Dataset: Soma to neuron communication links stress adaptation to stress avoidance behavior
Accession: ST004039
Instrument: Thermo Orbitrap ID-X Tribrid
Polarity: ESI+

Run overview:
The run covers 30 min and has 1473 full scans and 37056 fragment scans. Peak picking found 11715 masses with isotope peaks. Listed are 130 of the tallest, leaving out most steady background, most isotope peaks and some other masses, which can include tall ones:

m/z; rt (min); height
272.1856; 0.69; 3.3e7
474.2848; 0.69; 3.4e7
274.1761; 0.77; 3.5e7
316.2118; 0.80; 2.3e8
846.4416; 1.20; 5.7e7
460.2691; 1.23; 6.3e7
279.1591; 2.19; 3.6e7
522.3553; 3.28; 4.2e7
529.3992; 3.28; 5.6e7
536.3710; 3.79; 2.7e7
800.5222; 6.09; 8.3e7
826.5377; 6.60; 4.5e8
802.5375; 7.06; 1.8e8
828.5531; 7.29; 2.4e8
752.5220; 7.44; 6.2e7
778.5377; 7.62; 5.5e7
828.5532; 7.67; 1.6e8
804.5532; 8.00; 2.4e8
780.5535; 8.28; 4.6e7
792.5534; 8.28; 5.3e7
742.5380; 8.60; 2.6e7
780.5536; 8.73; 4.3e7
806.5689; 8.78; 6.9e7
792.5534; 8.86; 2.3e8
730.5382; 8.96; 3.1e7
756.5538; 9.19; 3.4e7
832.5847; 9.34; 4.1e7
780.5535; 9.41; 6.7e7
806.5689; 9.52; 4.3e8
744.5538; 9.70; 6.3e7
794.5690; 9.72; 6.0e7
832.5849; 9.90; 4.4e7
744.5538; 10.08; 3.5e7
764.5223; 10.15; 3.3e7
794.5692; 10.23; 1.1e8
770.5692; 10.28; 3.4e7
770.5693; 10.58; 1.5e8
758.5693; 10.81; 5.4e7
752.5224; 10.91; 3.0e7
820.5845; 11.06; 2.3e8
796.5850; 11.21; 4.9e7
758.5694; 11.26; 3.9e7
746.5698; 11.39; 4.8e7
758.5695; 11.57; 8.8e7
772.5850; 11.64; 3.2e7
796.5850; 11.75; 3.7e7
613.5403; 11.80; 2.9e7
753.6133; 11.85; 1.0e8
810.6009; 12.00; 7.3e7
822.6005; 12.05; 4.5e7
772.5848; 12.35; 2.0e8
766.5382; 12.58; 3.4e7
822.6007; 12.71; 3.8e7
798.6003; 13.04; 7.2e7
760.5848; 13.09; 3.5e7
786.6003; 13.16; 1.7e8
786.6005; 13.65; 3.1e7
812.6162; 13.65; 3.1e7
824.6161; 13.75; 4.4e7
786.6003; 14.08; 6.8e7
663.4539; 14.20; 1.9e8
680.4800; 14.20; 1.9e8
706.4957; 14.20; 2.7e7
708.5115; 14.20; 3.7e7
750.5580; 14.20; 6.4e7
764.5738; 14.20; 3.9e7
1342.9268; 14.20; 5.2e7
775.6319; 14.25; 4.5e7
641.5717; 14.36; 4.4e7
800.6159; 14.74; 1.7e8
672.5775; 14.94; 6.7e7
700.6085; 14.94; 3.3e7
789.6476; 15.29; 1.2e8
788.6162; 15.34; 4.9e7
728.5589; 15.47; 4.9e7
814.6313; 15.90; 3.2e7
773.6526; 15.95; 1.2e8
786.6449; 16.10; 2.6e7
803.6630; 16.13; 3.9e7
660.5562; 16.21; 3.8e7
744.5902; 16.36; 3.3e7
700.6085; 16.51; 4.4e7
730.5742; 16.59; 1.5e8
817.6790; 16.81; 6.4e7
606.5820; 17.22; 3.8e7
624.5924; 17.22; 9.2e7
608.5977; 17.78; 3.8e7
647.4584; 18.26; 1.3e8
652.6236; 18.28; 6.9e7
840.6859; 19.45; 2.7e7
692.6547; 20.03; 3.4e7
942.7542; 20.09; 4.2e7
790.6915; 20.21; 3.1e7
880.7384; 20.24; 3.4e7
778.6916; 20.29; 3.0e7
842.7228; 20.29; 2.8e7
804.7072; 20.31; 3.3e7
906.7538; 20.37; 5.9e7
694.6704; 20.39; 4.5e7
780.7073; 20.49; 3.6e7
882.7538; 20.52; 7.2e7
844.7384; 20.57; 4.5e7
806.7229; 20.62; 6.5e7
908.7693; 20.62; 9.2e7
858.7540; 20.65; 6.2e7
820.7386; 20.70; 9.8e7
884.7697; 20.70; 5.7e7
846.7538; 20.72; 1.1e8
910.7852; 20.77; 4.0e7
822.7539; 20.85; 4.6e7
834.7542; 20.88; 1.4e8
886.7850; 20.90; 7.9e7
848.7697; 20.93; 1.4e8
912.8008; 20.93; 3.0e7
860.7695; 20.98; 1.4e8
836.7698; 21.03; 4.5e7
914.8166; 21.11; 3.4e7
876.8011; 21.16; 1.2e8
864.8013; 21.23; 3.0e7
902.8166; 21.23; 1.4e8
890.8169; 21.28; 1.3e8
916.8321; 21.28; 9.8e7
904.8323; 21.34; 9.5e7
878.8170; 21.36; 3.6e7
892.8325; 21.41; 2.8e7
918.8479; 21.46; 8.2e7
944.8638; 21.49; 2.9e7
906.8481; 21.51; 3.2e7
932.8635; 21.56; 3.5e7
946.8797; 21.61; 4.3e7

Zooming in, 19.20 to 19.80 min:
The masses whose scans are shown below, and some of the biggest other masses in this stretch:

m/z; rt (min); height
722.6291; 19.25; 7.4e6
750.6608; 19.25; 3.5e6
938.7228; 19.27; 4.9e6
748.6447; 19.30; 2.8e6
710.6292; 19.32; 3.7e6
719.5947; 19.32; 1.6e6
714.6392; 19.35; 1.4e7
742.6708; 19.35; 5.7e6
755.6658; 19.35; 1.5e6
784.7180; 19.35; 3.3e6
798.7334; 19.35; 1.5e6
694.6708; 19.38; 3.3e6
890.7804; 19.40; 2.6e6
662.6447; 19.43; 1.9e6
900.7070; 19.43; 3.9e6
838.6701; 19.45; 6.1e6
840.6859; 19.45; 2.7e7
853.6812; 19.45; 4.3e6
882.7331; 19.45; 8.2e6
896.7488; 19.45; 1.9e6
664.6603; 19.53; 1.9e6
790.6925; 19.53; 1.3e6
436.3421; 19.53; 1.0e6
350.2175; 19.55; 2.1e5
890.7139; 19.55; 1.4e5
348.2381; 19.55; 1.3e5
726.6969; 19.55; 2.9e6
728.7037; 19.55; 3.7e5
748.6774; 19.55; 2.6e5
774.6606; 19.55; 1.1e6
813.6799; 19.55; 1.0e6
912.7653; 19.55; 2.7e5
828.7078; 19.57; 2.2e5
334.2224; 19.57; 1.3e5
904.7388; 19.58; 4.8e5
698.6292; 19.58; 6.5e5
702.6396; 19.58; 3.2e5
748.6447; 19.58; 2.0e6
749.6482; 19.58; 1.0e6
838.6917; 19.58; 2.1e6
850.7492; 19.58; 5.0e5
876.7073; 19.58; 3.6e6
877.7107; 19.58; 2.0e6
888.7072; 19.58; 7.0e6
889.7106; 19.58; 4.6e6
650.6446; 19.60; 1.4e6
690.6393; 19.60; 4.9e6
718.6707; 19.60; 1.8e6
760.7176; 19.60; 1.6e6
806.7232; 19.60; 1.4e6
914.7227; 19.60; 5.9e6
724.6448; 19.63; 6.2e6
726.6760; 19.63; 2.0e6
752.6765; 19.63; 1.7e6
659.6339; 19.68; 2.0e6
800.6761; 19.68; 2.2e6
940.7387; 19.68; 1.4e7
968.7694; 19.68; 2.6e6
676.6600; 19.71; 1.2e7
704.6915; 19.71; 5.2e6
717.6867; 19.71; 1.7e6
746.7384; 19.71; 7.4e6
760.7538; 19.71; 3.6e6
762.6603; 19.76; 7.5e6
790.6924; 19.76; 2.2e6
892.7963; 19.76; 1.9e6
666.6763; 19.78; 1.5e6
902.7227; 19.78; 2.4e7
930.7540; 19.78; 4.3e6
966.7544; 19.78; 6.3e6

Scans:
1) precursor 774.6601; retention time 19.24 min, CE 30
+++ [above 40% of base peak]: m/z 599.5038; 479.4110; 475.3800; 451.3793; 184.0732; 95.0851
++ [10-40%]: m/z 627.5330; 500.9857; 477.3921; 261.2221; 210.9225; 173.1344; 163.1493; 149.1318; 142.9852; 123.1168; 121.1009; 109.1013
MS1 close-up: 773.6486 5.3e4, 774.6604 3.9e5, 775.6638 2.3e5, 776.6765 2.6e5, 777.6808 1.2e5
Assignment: [M+NH4]+ of TG 45:4, C48H84O6 (rule-based lipid annotation). Only the total of carbons and double bonds is known.
Peak formulas, by exact mass: m/z 95.0851 C7H11+; m/z 109.1013 C8H13+; m/z 121.1009 C9H13+; m/z 123.1168 C9H15+; m/z 142.9852 C4HNO5+•; m/z 149.1318 C11H17+; m/z 477.3921 C30H53O4+; m/z 599.5038 C39H67O4+; m/z 627.5330 C41H71O4+

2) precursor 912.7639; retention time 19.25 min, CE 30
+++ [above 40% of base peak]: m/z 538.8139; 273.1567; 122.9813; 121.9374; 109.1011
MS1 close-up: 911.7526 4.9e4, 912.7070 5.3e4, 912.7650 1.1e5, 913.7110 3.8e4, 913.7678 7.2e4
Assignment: Tentative composition C57H102NO7+. A better scan would help confirm this.

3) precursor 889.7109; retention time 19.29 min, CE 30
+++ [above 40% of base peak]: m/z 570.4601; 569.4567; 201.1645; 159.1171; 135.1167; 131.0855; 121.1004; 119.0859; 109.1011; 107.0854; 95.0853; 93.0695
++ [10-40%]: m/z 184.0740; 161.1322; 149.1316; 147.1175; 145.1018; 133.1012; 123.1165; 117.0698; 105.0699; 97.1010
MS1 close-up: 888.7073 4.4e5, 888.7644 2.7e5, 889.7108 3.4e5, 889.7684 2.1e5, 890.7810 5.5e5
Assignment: Small ions: 161.1322 C12H17+, 135.1167 C10H15+, 133.1012 C10H13+, 131.0855 C10H11+, 123.1165 C9H15+, 117.0698 C9H9+, 109.1011 C8H13+, 107.0854 C8H11+, 105.0699 C8H9+, 97.1010 C7H13+, 95.0853 C7H11+, 93.0695 C7H9+. Formula: undetermined. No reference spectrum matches.

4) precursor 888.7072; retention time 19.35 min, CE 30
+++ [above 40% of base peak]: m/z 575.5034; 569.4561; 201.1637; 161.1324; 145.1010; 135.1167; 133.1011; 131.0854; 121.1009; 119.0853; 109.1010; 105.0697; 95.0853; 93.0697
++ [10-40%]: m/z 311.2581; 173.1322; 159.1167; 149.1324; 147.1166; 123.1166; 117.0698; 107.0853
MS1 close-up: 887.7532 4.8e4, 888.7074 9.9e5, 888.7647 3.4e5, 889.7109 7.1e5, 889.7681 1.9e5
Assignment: Ion formula C57H94NO6+; adduct and structure open. Confidence 1.00.
Peak formulas, by exact mass: m/z 93.0697 C7H9+; m/z 95.0853 C7H11+; m/z 105.0697 C8H9+; m/z 107.0853 C8H11+; m/z 109.1010 C8H13+; m/z 117.0698 C9H9+; m/z 119.0853 C9H11+; m/z 121.1009 C9H13+; m/z 123.1166 C9H15+; m/z 131.0854 C10H11+; m/z 133.1011 C10H13+; m/z 135.1167 C10H15+; m/z 145.1010 C11H13+; m/z 147.1166 C11H15+; m/z 149.1324 C11H17+; m/z 159.1167 C12H15+; m/z 161.1324 C12H17+; m/z 173.1322 C13H17+; m/z 201.1637 C15H21+; m/z 311.2581 C19H35O3+; m/z 569.4561 C37H61O4+; m/z 575.5034 C37H67O4+

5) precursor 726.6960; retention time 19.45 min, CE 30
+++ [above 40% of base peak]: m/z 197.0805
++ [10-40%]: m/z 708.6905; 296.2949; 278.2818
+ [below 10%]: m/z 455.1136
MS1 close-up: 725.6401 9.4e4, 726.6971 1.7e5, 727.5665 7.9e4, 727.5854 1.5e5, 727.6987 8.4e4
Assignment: Tentative composition C45H92NO5+. A better scan would help confirm this.

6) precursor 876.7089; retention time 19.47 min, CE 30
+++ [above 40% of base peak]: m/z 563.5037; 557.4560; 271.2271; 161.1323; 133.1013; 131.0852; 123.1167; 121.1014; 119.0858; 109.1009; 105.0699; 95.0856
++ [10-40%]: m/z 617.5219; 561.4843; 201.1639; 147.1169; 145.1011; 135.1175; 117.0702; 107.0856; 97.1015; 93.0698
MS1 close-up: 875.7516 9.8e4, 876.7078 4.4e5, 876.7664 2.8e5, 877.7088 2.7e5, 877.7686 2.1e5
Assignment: Ion C56H94NO6+, likely [M+NH4]+ of C56H90O6; structure open. Confidence 0.96.
Peak formulas, by exact mass: m/z 93.0698 C7H9+; m/z 95.0856 C7H11+; m/z 97.1015 C7H13+; m/z 105.0699 C8H9+; m/z 107.0856 C8H11+; m/z 109.1009 C8H13+; m/z 117.0702 C9H9+; m/z 119.0858 C9H11+; m/z 121.1014 C9H13+; m/z 123.1167 C9H15+; m/z 131.0852 C10H11+; m/z 133.1013 C10H13+; m/z 135.1175 C10H15+; m/z 145.1011 C11H13+; m/z 147.1169 C11H15+; m/z 161.1323 C12H17+; m/z 201.1639 C15H21+; m/z 271.2271 C16H31O3+; m/z 557.4560 C36H61O4+; m/z 563.5037 C36H67O4+

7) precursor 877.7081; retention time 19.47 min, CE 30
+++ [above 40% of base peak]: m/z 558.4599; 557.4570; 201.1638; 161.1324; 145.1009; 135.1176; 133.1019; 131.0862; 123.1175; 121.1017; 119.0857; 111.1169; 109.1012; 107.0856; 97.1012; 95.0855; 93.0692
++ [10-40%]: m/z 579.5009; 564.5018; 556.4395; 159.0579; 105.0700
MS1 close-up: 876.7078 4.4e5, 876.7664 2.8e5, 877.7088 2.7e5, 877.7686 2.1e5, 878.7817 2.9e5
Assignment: Ion formula C56H94NO6+; adduct and structure open. Confidence 0.91. Class: Glycerolipids. The selected precursor is its M+1 isotope peak.

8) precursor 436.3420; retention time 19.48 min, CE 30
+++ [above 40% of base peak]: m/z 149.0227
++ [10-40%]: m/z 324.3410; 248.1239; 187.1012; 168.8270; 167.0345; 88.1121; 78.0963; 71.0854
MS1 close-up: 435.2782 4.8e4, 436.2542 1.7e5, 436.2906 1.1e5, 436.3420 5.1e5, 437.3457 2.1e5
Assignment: Ion formula C26H46NO4+; adduct and structure open. Confidence 0.98. Class: Benzene and substituted derivatives. A better scan would help confirm this.
Peak formulas, by exact mass: m/z 71.0854 C5H11+; m/z 149.0227 C8H5O3+; m/z 167.0345 C8H7O4+

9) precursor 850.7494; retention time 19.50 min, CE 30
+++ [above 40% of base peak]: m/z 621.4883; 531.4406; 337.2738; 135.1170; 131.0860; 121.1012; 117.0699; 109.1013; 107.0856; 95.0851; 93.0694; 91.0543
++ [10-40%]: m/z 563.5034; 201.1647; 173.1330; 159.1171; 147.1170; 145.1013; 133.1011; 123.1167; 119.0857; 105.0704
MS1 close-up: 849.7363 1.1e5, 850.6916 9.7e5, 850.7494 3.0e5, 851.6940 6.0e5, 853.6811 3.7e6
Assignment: Small ions: 147.1170 C11H15+, 145.1013 C11H13+, 135.1170 C10H15+, 133.1011 C10H13+, 123.1167 C9H15+, 121.1012 C9H13+, 119.0857 C9H11+, 117.0699 C9H9+, 109.1013 C8H13+, 107.0856 C8H11+, 95.0851 C7H11+, 93.0694 C7H9+, 91.0543 C7H7+. Formula: undetermined. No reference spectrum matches. The spectrum may be mixed.

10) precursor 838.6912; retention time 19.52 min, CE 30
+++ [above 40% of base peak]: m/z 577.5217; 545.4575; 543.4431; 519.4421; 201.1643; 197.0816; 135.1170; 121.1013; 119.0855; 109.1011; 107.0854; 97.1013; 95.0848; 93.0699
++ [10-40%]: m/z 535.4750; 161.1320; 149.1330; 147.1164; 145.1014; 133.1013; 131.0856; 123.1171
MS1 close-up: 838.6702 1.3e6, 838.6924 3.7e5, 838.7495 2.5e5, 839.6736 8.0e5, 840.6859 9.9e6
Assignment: Ion formula C53H92NO6+; adduct and structure open. Confidence 1.00.
Peak formulas, by exact mass: m/z 93.0699 C7H9+; m/z 95.0848 C7H11+; m/z 97.1013 C7H13+; m/z 107.0854 C8H11+; m/z 109.1011 C8H13+; m/z 119.0855 C9H11+; m/z 121.1013 C9H13+; m/z 123.1171 C9H15+; m/z 131.0856 C10H11+; m/z 133.1013 C10H13+; m/z 135.1170 C10H15+; m/z 145.1014 C11H13+; m/z 147.1164 C11H15+; m/z 149.1330 C11H17+; m/z 161.1320 C12H17+; m/z 201.1643 C15H21+; m/z 519.4421 C36H57NO+•; m/z 535.4750 C37H61NO+•; m/z 545.4575 C38H59NO+•; m/z 577.5217 C40H67NO+•

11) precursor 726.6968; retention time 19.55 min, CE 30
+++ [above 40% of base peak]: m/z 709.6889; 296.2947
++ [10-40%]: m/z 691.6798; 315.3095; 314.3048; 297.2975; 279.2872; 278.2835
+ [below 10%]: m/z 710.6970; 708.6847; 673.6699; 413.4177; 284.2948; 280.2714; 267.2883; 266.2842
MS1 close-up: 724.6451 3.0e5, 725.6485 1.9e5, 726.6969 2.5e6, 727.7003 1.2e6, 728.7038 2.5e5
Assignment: Tentative composition C45H92NO5+.

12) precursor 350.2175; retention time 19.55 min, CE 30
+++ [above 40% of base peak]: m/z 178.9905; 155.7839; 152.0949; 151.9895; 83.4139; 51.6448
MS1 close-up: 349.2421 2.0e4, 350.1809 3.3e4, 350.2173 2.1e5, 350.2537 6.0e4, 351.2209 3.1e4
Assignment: Tentative composition C16H32NO7+. Another ion of the same compound would help confirm this. Much of the strong signal is not assigned to this ion.

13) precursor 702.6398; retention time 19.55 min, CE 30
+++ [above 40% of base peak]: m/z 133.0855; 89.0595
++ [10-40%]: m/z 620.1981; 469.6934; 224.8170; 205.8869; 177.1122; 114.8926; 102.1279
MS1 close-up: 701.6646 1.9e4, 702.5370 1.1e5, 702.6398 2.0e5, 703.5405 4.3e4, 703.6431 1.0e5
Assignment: Small ions: 133.0855 C6H13O3+, 102.1279 C6H16N+, 89.0595 C4H9O2+. Formula: undetermined. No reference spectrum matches.

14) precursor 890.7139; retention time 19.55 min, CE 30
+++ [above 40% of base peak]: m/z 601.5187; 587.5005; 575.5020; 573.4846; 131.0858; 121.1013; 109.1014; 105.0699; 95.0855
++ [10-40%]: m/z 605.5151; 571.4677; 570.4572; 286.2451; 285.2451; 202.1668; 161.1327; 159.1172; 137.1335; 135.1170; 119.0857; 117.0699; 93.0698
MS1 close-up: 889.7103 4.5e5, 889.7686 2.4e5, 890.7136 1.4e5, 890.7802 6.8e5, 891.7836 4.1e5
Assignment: Tentative composition C57H94NO6+. The selected precursor is its M+2 isotope peak. Confidence 0.83. The spectrum may be mixed.

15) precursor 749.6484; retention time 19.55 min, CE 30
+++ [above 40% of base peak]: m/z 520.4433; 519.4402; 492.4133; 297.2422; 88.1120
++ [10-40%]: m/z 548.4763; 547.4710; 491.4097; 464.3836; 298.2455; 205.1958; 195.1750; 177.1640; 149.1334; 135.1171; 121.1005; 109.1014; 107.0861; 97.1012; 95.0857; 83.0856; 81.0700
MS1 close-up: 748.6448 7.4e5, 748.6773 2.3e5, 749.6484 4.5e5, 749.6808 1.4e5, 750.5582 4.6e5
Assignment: Ion formula C46H86NO6+; adduct and structure open. The selected precursor is its M+1 isotope peak. Confidence 0.95.

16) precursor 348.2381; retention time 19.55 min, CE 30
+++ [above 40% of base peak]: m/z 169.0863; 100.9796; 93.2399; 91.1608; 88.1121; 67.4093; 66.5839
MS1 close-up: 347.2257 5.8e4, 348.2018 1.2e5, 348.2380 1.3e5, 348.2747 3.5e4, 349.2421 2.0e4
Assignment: Tentative composition C17H34NO6+. Much of the strong signal is not assigned to this ion. The spectrum may be mixed.

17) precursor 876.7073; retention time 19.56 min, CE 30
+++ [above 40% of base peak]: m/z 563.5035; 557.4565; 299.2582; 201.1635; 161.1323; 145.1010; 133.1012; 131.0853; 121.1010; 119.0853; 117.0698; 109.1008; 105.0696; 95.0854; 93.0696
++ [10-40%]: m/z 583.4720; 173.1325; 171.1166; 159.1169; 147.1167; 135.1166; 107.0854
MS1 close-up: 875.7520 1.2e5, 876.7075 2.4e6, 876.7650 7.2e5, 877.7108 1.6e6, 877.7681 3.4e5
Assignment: Ion C56H94NO6+, likely [M+NH4]+ of C56H90O6; structure open. Confidence 0.99. Class: Glycerolipids.
Peak formulas, by exact mass: m/z 93.0696 C7H9+; m/z 95.0854 C7H11+; m/z 105.0696 C8H9+; m/z 107.0854 C8H11+; m/z 109.1008 C8H13+; m/z 117.0698 C9H9+; m/z 119.0853 C9H11+; m/z 121.1010 C9H13+; m/z 131.0853 C10H11+; m/z 133.1012 C10H13+; m/z 135.1166 C10H15+; m/z 145.1010 C11H13+; m/z 147.1167 C11H15+; m/z 159.1169 C12H15+; m/z 161.1323 C12H17+; m/z 171.1166 C13H15+; m/z 173.1325 C13H17+; m/z 201.1635 C15H21+; m/z 299.2582 C18H35O3+; m/z 557.4565 C36H61O4+; m/z 563.5035 C36H67O4+; m/z 583.4720 C38H63O4+

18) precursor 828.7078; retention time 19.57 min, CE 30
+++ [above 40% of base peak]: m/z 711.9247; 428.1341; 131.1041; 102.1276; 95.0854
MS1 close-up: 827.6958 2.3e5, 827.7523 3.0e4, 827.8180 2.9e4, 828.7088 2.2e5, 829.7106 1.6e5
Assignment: Tentative composition C52H94NO6+. Much of the strong signal is not assigned to this ion.

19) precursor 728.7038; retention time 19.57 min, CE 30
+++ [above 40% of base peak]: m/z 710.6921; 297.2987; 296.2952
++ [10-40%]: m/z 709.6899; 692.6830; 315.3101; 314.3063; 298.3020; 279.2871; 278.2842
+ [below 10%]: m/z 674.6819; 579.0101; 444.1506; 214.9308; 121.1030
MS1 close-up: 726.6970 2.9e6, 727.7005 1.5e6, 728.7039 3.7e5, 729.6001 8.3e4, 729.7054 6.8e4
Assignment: Losses from the precursor: H2O to 710.6921, 2 H2O to 692.6830. Formula: undetermined. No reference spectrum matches.

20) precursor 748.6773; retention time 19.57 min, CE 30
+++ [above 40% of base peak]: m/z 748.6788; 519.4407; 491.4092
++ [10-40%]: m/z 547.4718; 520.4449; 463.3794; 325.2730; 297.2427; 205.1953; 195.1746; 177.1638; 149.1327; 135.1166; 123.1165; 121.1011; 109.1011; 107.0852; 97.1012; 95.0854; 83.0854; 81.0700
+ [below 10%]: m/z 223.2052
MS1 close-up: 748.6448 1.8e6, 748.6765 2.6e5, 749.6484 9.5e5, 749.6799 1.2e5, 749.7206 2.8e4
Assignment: Small ions: 149.1327 C11H17+, 135.1166 C10H15+, 123.1165 C9H15+, 121.1011 C9H13+, 109.1011 C8H13+, 107.0852 C8H11+, 97.1012 C7H13+, 95.0854 C7H11+, 83.0854 C6H11+, 81.0700 C6H9+. Formula: undetermined. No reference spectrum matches. The spectrum may be mixed.

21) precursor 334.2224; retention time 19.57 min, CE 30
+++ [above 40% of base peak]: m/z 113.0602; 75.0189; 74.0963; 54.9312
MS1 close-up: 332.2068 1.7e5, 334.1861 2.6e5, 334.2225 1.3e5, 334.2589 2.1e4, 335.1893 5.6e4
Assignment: Tentative composition C16H32NO6+. A better scan would help confirm this. Confidence 0.88. The spectrum may be mixed.
Peak formulas, by exact mass: m/z 74.0963 C4H12N+; m/z 113.0602 C6H9O2+

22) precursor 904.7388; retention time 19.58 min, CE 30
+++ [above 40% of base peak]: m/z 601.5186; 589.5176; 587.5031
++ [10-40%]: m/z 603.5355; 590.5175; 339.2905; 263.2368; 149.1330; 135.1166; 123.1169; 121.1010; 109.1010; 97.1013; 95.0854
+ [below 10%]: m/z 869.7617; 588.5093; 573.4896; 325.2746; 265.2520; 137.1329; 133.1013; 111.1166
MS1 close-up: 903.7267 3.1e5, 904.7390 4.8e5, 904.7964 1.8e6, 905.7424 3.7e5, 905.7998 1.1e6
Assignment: Tentative composition C58H98NO6+. The spectrum may be mixed.
Peak formulas, by exact mass: m/z 95.0854 C7H11+; m/z 97.1013 C7H13+; m/z 109.1010 C8H13+; m/z 111.1166 C8H15+; m/z 121.1010 C9H13+; m/z 123.1169 C9H15+; m/z 133.1013 C10H13+; m/z 135.1166 C10H15+; m/z 137.1329 C10H17+; m/z 149.1330 C11H17+; m/z 263.2368 C18H31O+; m/z 265.2520 C18H33O+; m/z 587.5031 C38H67O4+; m/z 589.5176 C38H69O4+; m/z 601.5186 C39H69O4+

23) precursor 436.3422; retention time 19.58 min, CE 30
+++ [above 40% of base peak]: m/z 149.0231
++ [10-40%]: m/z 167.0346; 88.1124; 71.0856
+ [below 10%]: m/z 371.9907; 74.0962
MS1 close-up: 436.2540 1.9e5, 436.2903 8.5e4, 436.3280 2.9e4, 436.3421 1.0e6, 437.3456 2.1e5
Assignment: Ion C26H46NO4+, likely [M+NH4]+ of C26H42O4; structure open. Confidence 0.92. Class: Benzene and substituted derivatives.
Peak formulas, by exact mass: m/z 71.0856 C5H11+; m/z 149.0231 C8H5O3+; m/z 167.0346 C8H7O4+
Possible structures for C26H42O4 [M+NH4]+ (probability): Dinonyl phthalate, CCCCCCCCCOC(=O)c1ccccc1C(=O)OCCCCCCCCC, p=0.11; Octyl decyl phthalate, CCCCCCCCCCOC(=O)c1ccccc1C(=O)OCCCCCCCC, p=0.05; 1-O-heptyl 2-O-undecyl benzene-1,2-dicarboxylate, CCCCCCCCCCCOC(=O)c1ccccc1C(=O)OCCCCCCC, p=0.04; bis(2-ethylheptyl) benzene-1,2-dicarboxylate, CCCCCC(CC)COC(=O)c1ccccc1C(=O)OCC(CC)CCCCC, p=0.03; not listed, p=0.77

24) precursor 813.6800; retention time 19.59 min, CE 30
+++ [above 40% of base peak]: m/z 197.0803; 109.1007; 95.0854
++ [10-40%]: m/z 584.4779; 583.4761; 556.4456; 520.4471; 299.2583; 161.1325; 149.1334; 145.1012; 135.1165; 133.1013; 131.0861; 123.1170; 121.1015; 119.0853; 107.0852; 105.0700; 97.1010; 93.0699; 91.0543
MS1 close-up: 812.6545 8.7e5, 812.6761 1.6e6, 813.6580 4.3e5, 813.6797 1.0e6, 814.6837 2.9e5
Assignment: Tentative composition C51H90NO6+.

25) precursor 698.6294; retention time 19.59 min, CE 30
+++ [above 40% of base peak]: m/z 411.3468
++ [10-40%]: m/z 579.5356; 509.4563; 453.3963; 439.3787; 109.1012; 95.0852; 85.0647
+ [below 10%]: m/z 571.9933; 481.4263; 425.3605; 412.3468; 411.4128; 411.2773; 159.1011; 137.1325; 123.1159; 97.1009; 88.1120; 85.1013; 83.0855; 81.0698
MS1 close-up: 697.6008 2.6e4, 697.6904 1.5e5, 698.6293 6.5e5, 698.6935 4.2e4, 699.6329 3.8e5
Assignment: Ion formula C42H84NO6+; adduct and structure open. Confidence 0.99.
Peak formulas, by exact mass: m/z 81.0698 C6H9+; m/z 83.0855 C6H11+; m/z 85.0647 C5H9O+; m/z 85.1013 C6H13+; m/z 95.0852 C7H11+; m/z 97.1009 C7H13+; m/z 109.1012 C8H13+; m/z 123.1159 C9H15+; m/z 137.1325 C10H17+; m/z 159.1011 C8H15O3+; m/z 411.3468 C25H47O4+; m/z 439.3787 C27H51O4+; m/z 509.4563 C32H61O4+; m/z 579.5356 C40H69NO+•

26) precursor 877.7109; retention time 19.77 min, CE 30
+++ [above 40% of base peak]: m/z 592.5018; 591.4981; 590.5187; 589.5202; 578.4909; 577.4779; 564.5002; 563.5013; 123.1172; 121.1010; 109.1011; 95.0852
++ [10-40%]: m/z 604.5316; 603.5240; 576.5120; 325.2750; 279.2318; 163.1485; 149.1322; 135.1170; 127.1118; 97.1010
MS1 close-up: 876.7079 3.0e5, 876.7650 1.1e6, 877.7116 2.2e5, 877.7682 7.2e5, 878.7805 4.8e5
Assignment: Tentative composition C56H94NO6+. The selected precursor is its M+1 isotope peak. Confidence 0.75. The spectrum may be mixed.

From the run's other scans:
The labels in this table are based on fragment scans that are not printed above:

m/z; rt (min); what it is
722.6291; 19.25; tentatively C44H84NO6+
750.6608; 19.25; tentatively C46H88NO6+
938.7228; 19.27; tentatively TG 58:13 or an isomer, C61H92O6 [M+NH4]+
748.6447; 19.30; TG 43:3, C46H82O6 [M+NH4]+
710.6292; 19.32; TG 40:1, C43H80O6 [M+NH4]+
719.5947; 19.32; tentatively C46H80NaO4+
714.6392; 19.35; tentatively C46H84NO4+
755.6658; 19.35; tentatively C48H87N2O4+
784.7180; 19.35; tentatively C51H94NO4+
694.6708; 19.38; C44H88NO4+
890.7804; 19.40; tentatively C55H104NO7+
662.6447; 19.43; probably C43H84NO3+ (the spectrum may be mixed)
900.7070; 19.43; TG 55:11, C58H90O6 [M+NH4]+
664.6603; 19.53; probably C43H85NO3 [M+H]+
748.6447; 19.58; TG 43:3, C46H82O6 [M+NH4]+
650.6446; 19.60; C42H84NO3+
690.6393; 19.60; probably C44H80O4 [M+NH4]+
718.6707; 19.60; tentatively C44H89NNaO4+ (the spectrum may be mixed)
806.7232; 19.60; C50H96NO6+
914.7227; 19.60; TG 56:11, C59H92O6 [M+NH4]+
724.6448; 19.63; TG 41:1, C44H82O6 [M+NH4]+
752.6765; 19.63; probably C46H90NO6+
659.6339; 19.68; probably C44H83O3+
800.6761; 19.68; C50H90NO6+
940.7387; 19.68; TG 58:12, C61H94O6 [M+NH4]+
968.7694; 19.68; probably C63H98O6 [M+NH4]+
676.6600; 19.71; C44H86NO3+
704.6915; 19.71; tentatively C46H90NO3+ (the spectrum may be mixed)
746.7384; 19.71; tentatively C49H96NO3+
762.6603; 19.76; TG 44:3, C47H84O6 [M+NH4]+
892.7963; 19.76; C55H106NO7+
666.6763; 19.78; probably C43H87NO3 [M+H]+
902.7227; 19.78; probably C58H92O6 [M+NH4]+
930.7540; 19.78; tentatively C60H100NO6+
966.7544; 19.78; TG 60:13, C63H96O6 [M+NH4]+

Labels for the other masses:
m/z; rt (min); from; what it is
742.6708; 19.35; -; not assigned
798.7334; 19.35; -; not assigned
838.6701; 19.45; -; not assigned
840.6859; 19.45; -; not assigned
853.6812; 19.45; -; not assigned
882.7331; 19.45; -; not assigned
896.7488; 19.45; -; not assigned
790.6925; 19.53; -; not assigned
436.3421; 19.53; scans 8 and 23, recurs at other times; probably C26H42O4 [M+NH4]+ (perhaps background, or a peak's tail)
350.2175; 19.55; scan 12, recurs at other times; tentatively C16H32NO7+ (the spectrum may be mixed) (perhaps background, or a peak's tail)
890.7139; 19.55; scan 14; perhaps an isotope peak of C57H94NO6+
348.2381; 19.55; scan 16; tentatively C17H34NO6+ (the spectrum may be mixed)
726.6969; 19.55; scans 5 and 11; tentatively C45H92NO5+
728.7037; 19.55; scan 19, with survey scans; probably an isotope peak of 726.6969
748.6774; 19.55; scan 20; not assigned
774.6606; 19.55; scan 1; TG 45:4, C48H84O6 [M+NH4]+
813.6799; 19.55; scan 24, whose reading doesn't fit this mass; not assigned
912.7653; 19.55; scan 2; tentatively C57H102NO7+
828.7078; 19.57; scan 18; tentatively C52H94NO6+ (the spectrum may be mixed)
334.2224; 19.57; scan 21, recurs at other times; tentatively C16H32NO6+ (the spectrum may be mixed) (perhaps background, or a peak's tail)
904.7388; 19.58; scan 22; tentatively C58H98NO6+ (the spectrum may be mixed)
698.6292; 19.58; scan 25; C42H84NO6+
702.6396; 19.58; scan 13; not assigned
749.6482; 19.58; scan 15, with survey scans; probably an isotope peak of 748.6447
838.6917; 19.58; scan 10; C53H92NO6+
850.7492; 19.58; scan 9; not assigned
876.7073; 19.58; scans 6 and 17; probably C56H90O6 [M+NH4]+
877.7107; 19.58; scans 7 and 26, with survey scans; probably an isotope peak of 876.7073
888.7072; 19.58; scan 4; C57H94NO6+
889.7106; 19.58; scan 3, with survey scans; probably an isotope peak of 888.7072
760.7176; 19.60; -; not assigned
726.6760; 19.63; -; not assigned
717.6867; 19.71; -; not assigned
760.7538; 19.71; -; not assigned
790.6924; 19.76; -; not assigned